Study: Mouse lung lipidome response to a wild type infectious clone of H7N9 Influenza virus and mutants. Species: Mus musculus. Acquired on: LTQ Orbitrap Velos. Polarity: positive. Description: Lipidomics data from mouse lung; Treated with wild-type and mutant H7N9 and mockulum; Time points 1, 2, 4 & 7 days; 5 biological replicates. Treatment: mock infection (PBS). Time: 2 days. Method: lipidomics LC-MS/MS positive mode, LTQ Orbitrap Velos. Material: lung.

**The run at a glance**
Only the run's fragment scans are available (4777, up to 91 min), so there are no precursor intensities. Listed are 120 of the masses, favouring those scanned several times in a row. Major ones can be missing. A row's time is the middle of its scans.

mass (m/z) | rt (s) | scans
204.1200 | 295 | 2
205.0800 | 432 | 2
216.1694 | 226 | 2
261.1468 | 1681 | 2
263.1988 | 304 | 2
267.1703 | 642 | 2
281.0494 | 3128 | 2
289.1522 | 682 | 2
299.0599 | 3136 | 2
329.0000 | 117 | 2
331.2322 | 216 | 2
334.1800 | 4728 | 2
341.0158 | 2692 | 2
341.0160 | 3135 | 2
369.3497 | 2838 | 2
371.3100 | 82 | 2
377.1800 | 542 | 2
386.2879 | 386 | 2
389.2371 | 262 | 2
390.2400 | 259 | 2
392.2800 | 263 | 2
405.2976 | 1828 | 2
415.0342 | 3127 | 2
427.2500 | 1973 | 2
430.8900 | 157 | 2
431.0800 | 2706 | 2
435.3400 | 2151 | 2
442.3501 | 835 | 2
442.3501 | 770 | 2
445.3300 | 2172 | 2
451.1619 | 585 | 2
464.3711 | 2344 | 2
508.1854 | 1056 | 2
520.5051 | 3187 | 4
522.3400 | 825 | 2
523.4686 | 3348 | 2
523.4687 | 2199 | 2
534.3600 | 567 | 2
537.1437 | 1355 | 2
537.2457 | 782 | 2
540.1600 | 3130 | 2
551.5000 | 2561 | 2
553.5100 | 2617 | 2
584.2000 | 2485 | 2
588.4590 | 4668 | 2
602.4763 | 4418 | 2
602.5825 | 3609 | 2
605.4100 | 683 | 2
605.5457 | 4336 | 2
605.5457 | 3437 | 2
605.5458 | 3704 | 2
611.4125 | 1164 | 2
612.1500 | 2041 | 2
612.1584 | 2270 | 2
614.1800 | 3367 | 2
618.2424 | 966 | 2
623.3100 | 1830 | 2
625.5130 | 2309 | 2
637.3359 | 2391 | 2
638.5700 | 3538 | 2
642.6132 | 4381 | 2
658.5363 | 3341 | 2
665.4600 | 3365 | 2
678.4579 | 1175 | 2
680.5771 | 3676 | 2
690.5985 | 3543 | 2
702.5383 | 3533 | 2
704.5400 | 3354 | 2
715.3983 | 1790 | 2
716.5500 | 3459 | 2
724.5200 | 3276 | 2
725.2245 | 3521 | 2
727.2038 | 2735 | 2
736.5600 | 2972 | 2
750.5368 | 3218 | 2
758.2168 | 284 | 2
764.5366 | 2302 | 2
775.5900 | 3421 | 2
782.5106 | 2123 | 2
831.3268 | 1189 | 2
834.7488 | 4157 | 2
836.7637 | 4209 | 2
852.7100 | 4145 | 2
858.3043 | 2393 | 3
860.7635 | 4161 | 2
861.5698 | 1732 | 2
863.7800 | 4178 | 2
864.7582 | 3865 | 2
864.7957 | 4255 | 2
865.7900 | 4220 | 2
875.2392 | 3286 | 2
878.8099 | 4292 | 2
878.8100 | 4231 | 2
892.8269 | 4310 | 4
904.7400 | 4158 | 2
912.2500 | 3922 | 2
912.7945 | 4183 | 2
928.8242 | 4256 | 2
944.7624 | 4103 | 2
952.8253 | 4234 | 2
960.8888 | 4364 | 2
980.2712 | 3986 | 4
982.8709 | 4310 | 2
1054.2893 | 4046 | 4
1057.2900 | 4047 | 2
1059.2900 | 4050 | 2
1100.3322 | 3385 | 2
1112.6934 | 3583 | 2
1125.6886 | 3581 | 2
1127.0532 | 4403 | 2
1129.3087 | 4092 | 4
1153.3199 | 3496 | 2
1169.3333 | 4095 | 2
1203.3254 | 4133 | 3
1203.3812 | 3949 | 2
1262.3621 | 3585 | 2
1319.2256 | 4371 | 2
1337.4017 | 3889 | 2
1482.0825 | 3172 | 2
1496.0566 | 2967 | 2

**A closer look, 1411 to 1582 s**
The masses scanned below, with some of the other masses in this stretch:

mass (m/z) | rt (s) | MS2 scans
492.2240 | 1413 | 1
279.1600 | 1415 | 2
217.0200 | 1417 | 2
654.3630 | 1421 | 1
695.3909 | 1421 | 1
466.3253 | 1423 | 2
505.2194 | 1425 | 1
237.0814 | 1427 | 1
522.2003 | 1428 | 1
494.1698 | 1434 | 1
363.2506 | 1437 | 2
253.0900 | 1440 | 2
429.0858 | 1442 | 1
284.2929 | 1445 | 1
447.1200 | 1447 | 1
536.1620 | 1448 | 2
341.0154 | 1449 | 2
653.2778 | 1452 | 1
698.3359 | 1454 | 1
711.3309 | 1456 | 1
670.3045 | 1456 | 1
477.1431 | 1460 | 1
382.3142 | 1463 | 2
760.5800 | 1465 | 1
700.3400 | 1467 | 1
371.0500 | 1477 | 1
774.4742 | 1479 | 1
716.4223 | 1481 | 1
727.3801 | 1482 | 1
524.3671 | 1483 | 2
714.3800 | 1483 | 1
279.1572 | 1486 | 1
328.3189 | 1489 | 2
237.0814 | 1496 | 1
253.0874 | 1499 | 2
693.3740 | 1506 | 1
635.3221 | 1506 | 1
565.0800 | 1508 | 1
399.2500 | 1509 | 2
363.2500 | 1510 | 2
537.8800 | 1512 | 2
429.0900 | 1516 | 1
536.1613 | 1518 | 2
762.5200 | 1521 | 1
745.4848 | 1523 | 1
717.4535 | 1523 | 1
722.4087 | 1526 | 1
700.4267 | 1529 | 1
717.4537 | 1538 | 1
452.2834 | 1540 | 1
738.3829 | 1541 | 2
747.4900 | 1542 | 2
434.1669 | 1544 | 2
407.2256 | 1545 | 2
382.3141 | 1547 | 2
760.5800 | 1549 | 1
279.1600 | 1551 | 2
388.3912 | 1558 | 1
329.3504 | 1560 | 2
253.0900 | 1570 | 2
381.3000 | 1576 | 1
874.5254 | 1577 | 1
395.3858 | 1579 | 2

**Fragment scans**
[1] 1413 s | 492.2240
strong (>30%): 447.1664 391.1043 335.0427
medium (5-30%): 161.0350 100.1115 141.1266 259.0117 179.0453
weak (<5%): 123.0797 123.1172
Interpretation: Mass differences fit C2H7N to 447.1664. By mass alone: 141.1266 C9H17O+, 100.1115 C6H14N+. No formula scored well. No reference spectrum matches.

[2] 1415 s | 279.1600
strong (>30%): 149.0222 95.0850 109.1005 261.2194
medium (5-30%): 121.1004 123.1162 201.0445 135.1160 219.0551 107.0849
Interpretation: By mass alone: 135.1160 C10H15+, 123.1162 C9H15+, 121.1004 C9H13+, 109.1005 C8H13+, 107.0849 C8H11+, 95.0850 C7H11+. Formula candidates: C13H27O4S+, score 0.43. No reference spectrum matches.

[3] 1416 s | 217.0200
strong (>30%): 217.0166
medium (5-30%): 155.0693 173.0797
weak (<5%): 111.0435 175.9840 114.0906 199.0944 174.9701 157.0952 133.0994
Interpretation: No formula scored well. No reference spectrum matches.

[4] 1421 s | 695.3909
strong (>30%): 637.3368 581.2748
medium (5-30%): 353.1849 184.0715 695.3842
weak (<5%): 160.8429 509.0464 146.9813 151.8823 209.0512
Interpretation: No formula scored well. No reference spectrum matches.

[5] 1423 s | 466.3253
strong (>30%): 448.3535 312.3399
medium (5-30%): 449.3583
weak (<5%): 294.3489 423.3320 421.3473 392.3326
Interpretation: Composition C23H49NO6P+; not identified further. A better scan would help confirm this. Some main peaks are unassigned, so the spectrum may be mixed.

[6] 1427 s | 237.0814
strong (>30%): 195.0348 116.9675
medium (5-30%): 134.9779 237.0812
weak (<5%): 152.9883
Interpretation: Likely inorganic or metal-containing ion.

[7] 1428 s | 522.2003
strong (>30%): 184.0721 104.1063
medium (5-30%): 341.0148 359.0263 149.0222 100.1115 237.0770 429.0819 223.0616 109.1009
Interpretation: By mass alone: 109.1009 C8H13+, 104.1063 C5H14NO+, 100.1115 C6H14N+. Possible markers: 104.1063 (choline). No formula scored well. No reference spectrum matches.

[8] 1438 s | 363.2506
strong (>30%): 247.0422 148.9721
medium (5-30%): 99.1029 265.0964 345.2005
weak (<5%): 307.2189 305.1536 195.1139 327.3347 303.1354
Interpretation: Composition C22H35O4+; not identified further. A better scan would help confirm this. Some main peaks are unassigned, so the spectrum may be mixed.

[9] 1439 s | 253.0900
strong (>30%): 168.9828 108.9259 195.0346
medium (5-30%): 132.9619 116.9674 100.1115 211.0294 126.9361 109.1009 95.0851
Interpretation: By mass alone: 109.1009 C8H13+, 95.0851 C7H11+. No formula scored well. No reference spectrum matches.

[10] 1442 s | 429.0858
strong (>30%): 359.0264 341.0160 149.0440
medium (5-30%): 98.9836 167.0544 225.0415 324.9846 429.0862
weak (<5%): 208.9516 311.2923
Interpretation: Likely siloxane background ion.

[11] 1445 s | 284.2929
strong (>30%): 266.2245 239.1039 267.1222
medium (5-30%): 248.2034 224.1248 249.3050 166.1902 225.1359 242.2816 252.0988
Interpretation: Ion formula probably C18H38NO+. Some main peaks are unassigned, so the spectrum may be mixed.

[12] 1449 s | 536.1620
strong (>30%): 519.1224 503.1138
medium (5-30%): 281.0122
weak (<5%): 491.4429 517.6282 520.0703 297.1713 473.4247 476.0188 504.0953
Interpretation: Likely siloxane background ion. A better scan would help confirm this.

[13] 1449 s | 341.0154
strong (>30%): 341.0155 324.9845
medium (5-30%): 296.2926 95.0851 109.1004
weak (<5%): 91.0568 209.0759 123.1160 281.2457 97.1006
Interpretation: By mass alone: 109.1004 C8H13+, 95.0851 C7H11+. Formula candidates: C14H14ClN2O2S2+, score 0.48. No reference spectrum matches.

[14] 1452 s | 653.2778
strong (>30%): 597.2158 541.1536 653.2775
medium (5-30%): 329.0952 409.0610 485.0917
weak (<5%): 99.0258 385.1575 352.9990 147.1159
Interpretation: Mass differences fit C4H8 to 597.2158. Formula candidates: C36H42N2NaO8+, score 0.16. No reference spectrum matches.

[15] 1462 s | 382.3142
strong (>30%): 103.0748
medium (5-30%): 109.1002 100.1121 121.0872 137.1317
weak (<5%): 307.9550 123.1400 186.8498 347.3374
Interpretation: By mass alone: 137.1317 C10H17+, 109.1002 C8H13+, 103.0748 C5H11O2+, 100.1121 C6H14N+. No formula scored well. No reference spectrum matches.

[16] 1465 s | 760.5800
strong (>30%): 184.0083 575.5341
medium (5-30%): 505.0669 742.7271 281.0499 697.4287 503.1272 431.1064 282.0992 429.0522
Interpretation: Composition C42H83NO8P+; not identified further.

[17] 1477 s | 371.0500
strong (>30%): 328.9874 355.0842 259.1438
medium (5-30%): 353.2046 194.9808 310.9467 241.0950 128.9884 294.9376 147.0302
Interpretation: Likely metal adduct ion. A better scan would help confirm this.

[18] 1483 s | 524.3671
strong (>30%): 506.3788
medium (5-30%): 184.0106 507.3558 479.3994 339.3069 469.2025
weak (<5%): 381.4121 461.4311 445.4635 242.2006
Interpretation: Composition C26H55NO7P+; not identified further. A better scan would help confirm this. Some main peaks are unassigned, so the spectrum may be mixed.

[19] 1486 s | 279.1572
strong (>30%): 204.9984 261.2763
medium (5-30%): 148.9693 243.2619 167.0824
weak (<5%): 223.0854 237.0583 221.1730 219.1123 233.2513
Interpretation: Composition C16H23O4+; not identified further. A better scan would help confirm this. Some main peaks are unassigned, so the spectrum may be mixed.

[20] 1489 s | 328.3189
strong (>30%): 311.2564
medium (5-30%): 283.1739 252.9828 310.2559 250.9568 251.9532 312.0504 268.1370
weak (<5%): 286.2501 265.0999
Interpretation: Ion formula probably C20H42NO2+. Some main peaks are unassigned, so the spectrum may be mixed.

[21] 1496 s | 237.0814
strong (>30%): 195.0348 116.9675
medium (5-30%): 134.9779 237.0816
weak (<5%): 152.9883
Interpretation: Likely inorganic or metal-containing ion.

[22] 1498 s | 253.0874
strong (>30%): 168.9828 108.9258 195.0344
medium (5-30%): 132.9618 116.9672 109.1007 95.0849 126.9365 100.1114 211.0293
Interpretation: By mass alone: 109.1007 C8H13+, 95.0849 C7H11+. No formula scored well. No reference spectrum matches.

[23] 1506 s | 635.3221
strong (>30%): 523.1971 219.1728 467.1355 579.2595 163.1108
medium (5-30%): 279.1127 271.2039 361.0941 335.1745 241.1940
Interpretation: Mass differences fit C4H8 to 579.2595. By mass alone: 163.1108 C11H15O+. Formula candidates: C34H53O7P2+, score 0.20. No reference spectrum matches.

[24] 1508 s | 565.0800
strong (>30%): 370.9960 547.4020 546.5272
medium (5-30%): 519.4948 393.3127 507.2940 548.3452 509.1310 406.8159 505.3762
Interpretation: Ion formula probably C16H27N2O16P2+. A better scan would help confirm this.

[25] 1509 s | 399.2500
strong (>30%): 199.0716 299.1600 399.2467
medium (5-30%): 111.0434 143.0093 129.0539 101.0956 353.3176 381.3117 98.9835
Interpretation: [M+H]+ of C18H39O7P; probably Tri(butoxyethyl)phosphate, CCCCOCCOP(=O)(OCCOCCCC)OCCOCCCC or a near isomer. Class: Organic phosphoric acids and derivatives.
Ranked candidates for C18H39O7P [M+H]+:
Tri(butoxyethyl)phosphate, CCCCOCCOP(=O)(OCCOCCCC)OCCOCCCC: 0.45
something else: 0.55
Fragment ions:
399.2467 = C18H40O7P+ (precursor)
299.1600 = C12H28O6P+
199.0716 = C6H16O5P+
143.0093 = C2H8O5P+
129.0539 = C6H9O3+
111.0434 = C6H7O2+
101.0956 = C6H13O+
98.9835 = H4O4P+

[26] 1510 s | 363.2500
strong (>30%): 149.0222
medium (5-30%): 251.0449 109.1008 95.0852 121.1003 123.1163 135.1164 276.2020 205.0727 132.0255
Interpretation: Tentatively Diheptyl phthalate, CCCCCCCOC(=O)c1ccccc1C(=O)OCCCCCCC or a related isomer (C22H34O4, [M+H]+).
Fragment ions:
149.0222 = C8H5O3+
135.1164 = C10H15+
123.1163 = C9H15+
121.1003 = C9H13+
109.1008 = C8H13+
95.0852 = C7H11+

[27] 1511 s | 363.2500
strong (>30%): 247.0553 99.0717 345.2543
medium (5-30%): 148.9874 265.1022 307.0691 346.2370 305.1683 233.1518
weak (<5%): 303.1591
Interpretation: Composition C22H35O4+; not identified further. A better scan would help confirm this. Some main peaks are unassigned, so the spectrum may be mixed.

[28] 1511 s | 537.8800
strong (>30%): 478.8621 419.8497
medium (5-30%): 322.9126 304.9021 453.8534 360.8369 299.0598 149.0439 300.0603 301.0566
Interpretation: Likely inorganic or metal-containing ion.

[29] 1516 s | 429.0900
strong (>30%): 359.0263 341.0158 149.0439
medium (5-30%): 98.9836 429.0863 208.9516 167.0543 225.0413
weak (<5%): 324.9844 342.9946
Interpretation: Likely siloxane background ion.

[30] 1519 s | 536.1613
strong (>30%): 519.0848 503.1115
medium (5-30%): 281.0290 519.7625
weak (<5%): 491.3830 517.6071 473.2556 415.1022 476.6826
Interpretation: Likely siloxane background ion. A better scan would help confirm this.

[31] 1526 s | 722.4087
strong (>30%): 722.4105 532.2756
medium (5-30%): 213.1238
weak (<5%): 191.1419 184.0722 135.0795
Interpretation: C42H57N3NaO6+; most likely C42H57N3O6 as [M+Na]+. No structure assigned. Class: Benzene and substituted derivatives.
Fragment ions:
722.4105 = C42H57N3NaO6+ (precursor)
213.1238 = C13H18NaO+
191.1419 = C13H19O+

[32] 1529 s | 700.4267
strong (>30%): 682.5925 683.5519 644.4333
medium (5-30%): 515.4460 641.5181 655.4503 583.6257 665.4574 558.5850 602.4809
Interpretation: Elutes with scan 31, and together they fit one molecule, C42H57N3O6, as [M+Na]+ there and [M+H]+ here. That would make the ion C42H58N3O6+.

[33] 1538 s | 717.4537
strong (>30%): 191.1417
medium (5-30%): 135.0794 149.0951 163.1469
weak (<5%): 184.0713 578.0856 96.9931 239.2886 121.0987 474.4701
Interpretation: Tentatively Antioxidant TH-1790, Cc1cc(C(C)(C)C)c(O)c(C)c1Cn1c(=O)n(Cc2c(C)cc(C(C)(C)C)c(O)c2C)c(=O)n(Cc2c(C)cc(C(C)(C)C)c(O)c2C)c1=O (C42H57N3O6, [M+NH4]+).
Ranked candidates for C42H57N3O6 [M+NH4]+:
Antioxidant TH-1790, Cc1cc(C(C)(C)C)c(O)c(C)c1Cn1c(=O)n(Cc2c(C)cc(C(C)(C)C)c(O)c2C)c(=O)n(Cc2c(C)cc(C(C)(C)C)c(O)c2C)c1=O: 0.65
something else: 0.35
Fragment ions:
191.1417 = C13H19O+
163.1469 = C12H19+
149.0951 = C10H13O+
135.0794 = C9H11O+

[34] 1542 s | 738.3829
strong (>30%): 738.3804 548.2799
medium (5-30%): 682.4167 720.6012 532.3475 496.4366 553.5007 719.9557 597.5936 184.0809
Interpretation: Comes out with scan 33, and together they fit one molecule, C42H57N3O6, as [M+NH4]+ there and [M+K]+ here. The ion is then C42H57KN3O6+.

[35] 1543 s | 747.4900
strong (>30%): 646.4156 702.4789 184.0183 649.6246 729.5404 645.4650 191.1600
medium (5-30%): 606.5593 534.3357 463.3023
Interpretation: Ion formula probably C41H73NaO8P+. A better scan would help confirm this.

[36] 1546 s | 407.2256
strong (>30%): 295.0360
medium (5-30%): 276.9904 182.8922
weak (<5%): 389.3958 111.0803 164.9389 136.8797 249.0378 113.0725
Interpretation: Composition C20H39O4S2+; not identified further. A better scan would help confirm this. Some main peaks are unassigned, so the spectrum may be mixed.

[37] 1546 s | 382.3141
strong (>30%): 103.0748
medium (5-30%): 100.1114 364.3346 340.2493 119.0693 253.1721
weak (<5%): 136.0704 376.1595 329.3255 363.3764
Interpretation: By mass alone: 119.0693 C5H11O3+, 103.0748 C5H11O2+, 100.1114 C6H14N+. No formula scored well. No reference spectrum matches.

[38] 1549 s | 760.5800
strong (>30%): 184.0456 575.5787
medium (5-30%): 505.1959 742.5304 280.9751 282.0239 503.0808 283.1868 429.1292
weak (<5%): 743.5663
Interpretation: Composition C42H83NO8P+; not identified further. A better scan would help confirm this.

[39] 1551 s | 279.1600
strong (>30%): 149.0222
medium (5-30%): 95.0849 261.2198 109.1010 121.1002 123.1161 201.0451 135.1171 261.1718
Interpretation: By mass alone: 123.1161 C9H15+, 121.1002 C9H13+, 109.1010 C8H13+, 95.0849 C7H11+. Formula candidates: C13H27O4S+, score 0.45. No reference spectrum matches.

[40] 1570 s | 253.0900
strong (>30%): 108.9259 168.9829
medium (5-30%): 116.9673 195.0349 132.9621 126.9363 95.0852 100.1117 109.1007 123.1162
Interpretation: By mass alone: 123.1162 C9H15+, 109.1007 C8H13+, 95.0852 C7H11+. No formula scored well. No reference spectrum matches.

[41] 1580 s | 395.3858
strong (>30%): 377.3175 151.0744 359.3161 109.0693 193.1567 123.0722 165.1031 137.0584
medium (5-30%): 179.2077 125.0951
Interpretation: Composition C26H51O2+; not identified further. A better scan would help confirm this. Some main peaks are unassigned, so the spectrum may be mixed.

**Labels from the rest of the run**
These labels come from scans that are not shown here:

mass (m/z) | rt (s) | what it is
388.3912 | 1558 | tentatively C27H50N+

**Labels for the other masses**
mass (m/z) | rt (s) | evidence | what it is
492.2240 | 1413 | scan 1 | no label
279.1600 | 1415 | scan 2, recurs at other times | no label (perhaps background, or a peak's tail)
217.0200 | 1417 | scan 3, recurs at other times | no label (perhaps background, or a peak's tail)
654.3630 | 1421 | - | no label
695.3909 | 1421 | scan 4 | no label
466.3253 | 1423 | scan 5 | probably C23H49NO6P+ (the spectrum may be mixed)
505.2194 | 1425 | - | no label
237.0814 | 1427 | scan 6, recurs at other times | probably an inorganic or metal-containing ion (perhaps background, or a peak's tail)
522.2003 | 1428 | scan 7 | no label
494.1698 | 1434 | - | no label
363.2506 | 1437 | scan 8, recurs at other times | probably C22H35O4+ (the spectrum may be mixed) (perhaps background, or a peak's tail)
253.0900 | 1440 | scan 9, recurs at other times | no label (perhaps background, or a peak's tail)
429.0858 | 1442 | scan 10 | probably a siloxane background ion
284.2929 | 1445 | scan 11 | tentatively C18H38NO+ (the spectrum may be mixed)
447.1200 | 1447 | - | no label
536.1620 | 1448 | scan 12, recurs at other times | probably a siloxane background ion (perhaps background, or a peak's tail)
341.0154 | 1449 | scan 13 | no label
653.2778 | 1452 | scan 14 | no label
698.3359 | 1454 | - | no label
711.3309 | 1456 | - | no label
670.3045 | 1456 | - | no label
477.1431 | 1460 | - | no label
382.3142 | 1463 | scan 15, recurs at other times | no label (perhaps background, or a peak's tail)
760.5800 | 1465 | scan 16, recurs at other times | probably C42H83NO8P+ (perhaps background, or a peak's tail)
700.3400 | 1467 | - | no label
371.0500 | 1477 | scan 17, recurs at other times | probably a metal adduct ion (perhaps background, or a peak's tail)
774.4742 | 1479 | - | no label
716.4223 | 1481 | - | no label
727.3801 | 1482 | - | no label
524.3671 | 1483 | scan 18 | probably C26H55NO7P+ (the spectrum may be mixed)
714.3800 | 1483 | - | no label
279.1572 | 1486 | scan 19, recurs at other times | probably C16H23O4+ (the spectrum may be mixed) (perhaps background, or a peak's tail)
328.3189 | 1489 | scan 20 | tentatively C20H42NO2+ (the spectrum may be mixed)
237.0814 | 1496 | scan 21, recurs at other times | probably an inorganic or metal-containing ion (perhaps background, or a peak's tail)
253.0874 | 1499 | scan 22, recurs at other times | no label (perhaps background, or a peak's tail)
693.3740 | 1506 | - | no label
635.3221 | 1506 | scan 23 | no label
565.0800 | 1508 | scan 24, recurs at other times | tentatively C16H27N2O16P2+ (perhaps background, or a peak's tail)
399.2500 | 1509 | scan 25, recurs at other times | likely Tri(butoxyethyl)phosphate or an isomer, C18H39O7P [M+H]+, usually a lab contaminant (perhaps background, or a peak's tail)
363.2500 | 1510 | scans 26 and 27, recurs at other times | tentatively Diheptyl phthalate or an isomer, C22H34O4 [M+H]+, usually a lab contaminant (perhaps background, or a peak's tail)
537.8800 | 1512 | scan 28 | probably an inorganic or metal-containing ion
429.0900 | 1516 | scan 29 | probably a siloxane background ion
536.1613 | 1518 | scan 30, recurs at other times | probably a siloxane background ion (perhaps background, or a peak's tail)
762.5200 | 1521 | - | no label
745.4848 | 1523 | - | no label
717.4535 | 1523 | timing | probably [M+NH4]+ of the molecule that gives 722.4087 (C42H57N3O6)
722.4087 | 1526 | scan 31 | probably C42H57N3O6 [M+Na]+
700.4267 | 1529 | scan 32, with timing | probably [M+H]+ of the molecule that gives 722.4087 (C42H57N3O6)
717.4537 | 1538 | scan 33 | tentatively Antioxidant TH-1790, C42H57N3O6 [M+NH4]+, usually a lab contaminant
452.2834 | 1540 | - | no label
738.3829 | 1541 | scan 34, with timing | probably [M+K]+ of the molecule that gives 717.4537 (tentatively Antioxidant TH-1790), usually a lab contaminant
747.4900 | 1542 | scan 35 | tentatively C41H73NaO8P+
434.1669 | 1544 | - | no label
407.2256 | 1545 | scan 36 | probably C20H39O4S2+ (the spectrum may be mixed)
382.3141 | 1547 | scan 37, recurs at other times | no label (perhaps background, or a peak's tail)
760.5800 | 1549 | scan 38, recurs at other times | probably C42H83NO8P+ (perhaps background, or a peak's tail)
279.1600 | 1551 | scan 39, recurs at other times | no label (perhaps background, or a peak's tail)
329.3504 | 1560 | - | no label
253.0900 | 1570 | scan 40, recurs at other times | no label (perhaps background, or a peak's tail)
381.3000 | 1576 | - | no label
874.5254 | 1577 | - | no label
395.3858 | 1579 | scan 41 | probably C26H51O2+ (the spectrum may be mixed)

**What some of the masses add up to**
- At 1526 s, 3 masses probably come from one molecule, C42H57N3O6: 722.4087 [M+Na]+, 700.4267 [M+H]+ and 717.4535 [M+NH4]+.
- At 1538 s, 2 masses probably come from one molecule, tentatively Antioxidant TH-1790 (C42H57N3O6), usually a lab contaminant: 717.4537 [M+NH4]+ and 738.3829 [M+K]+.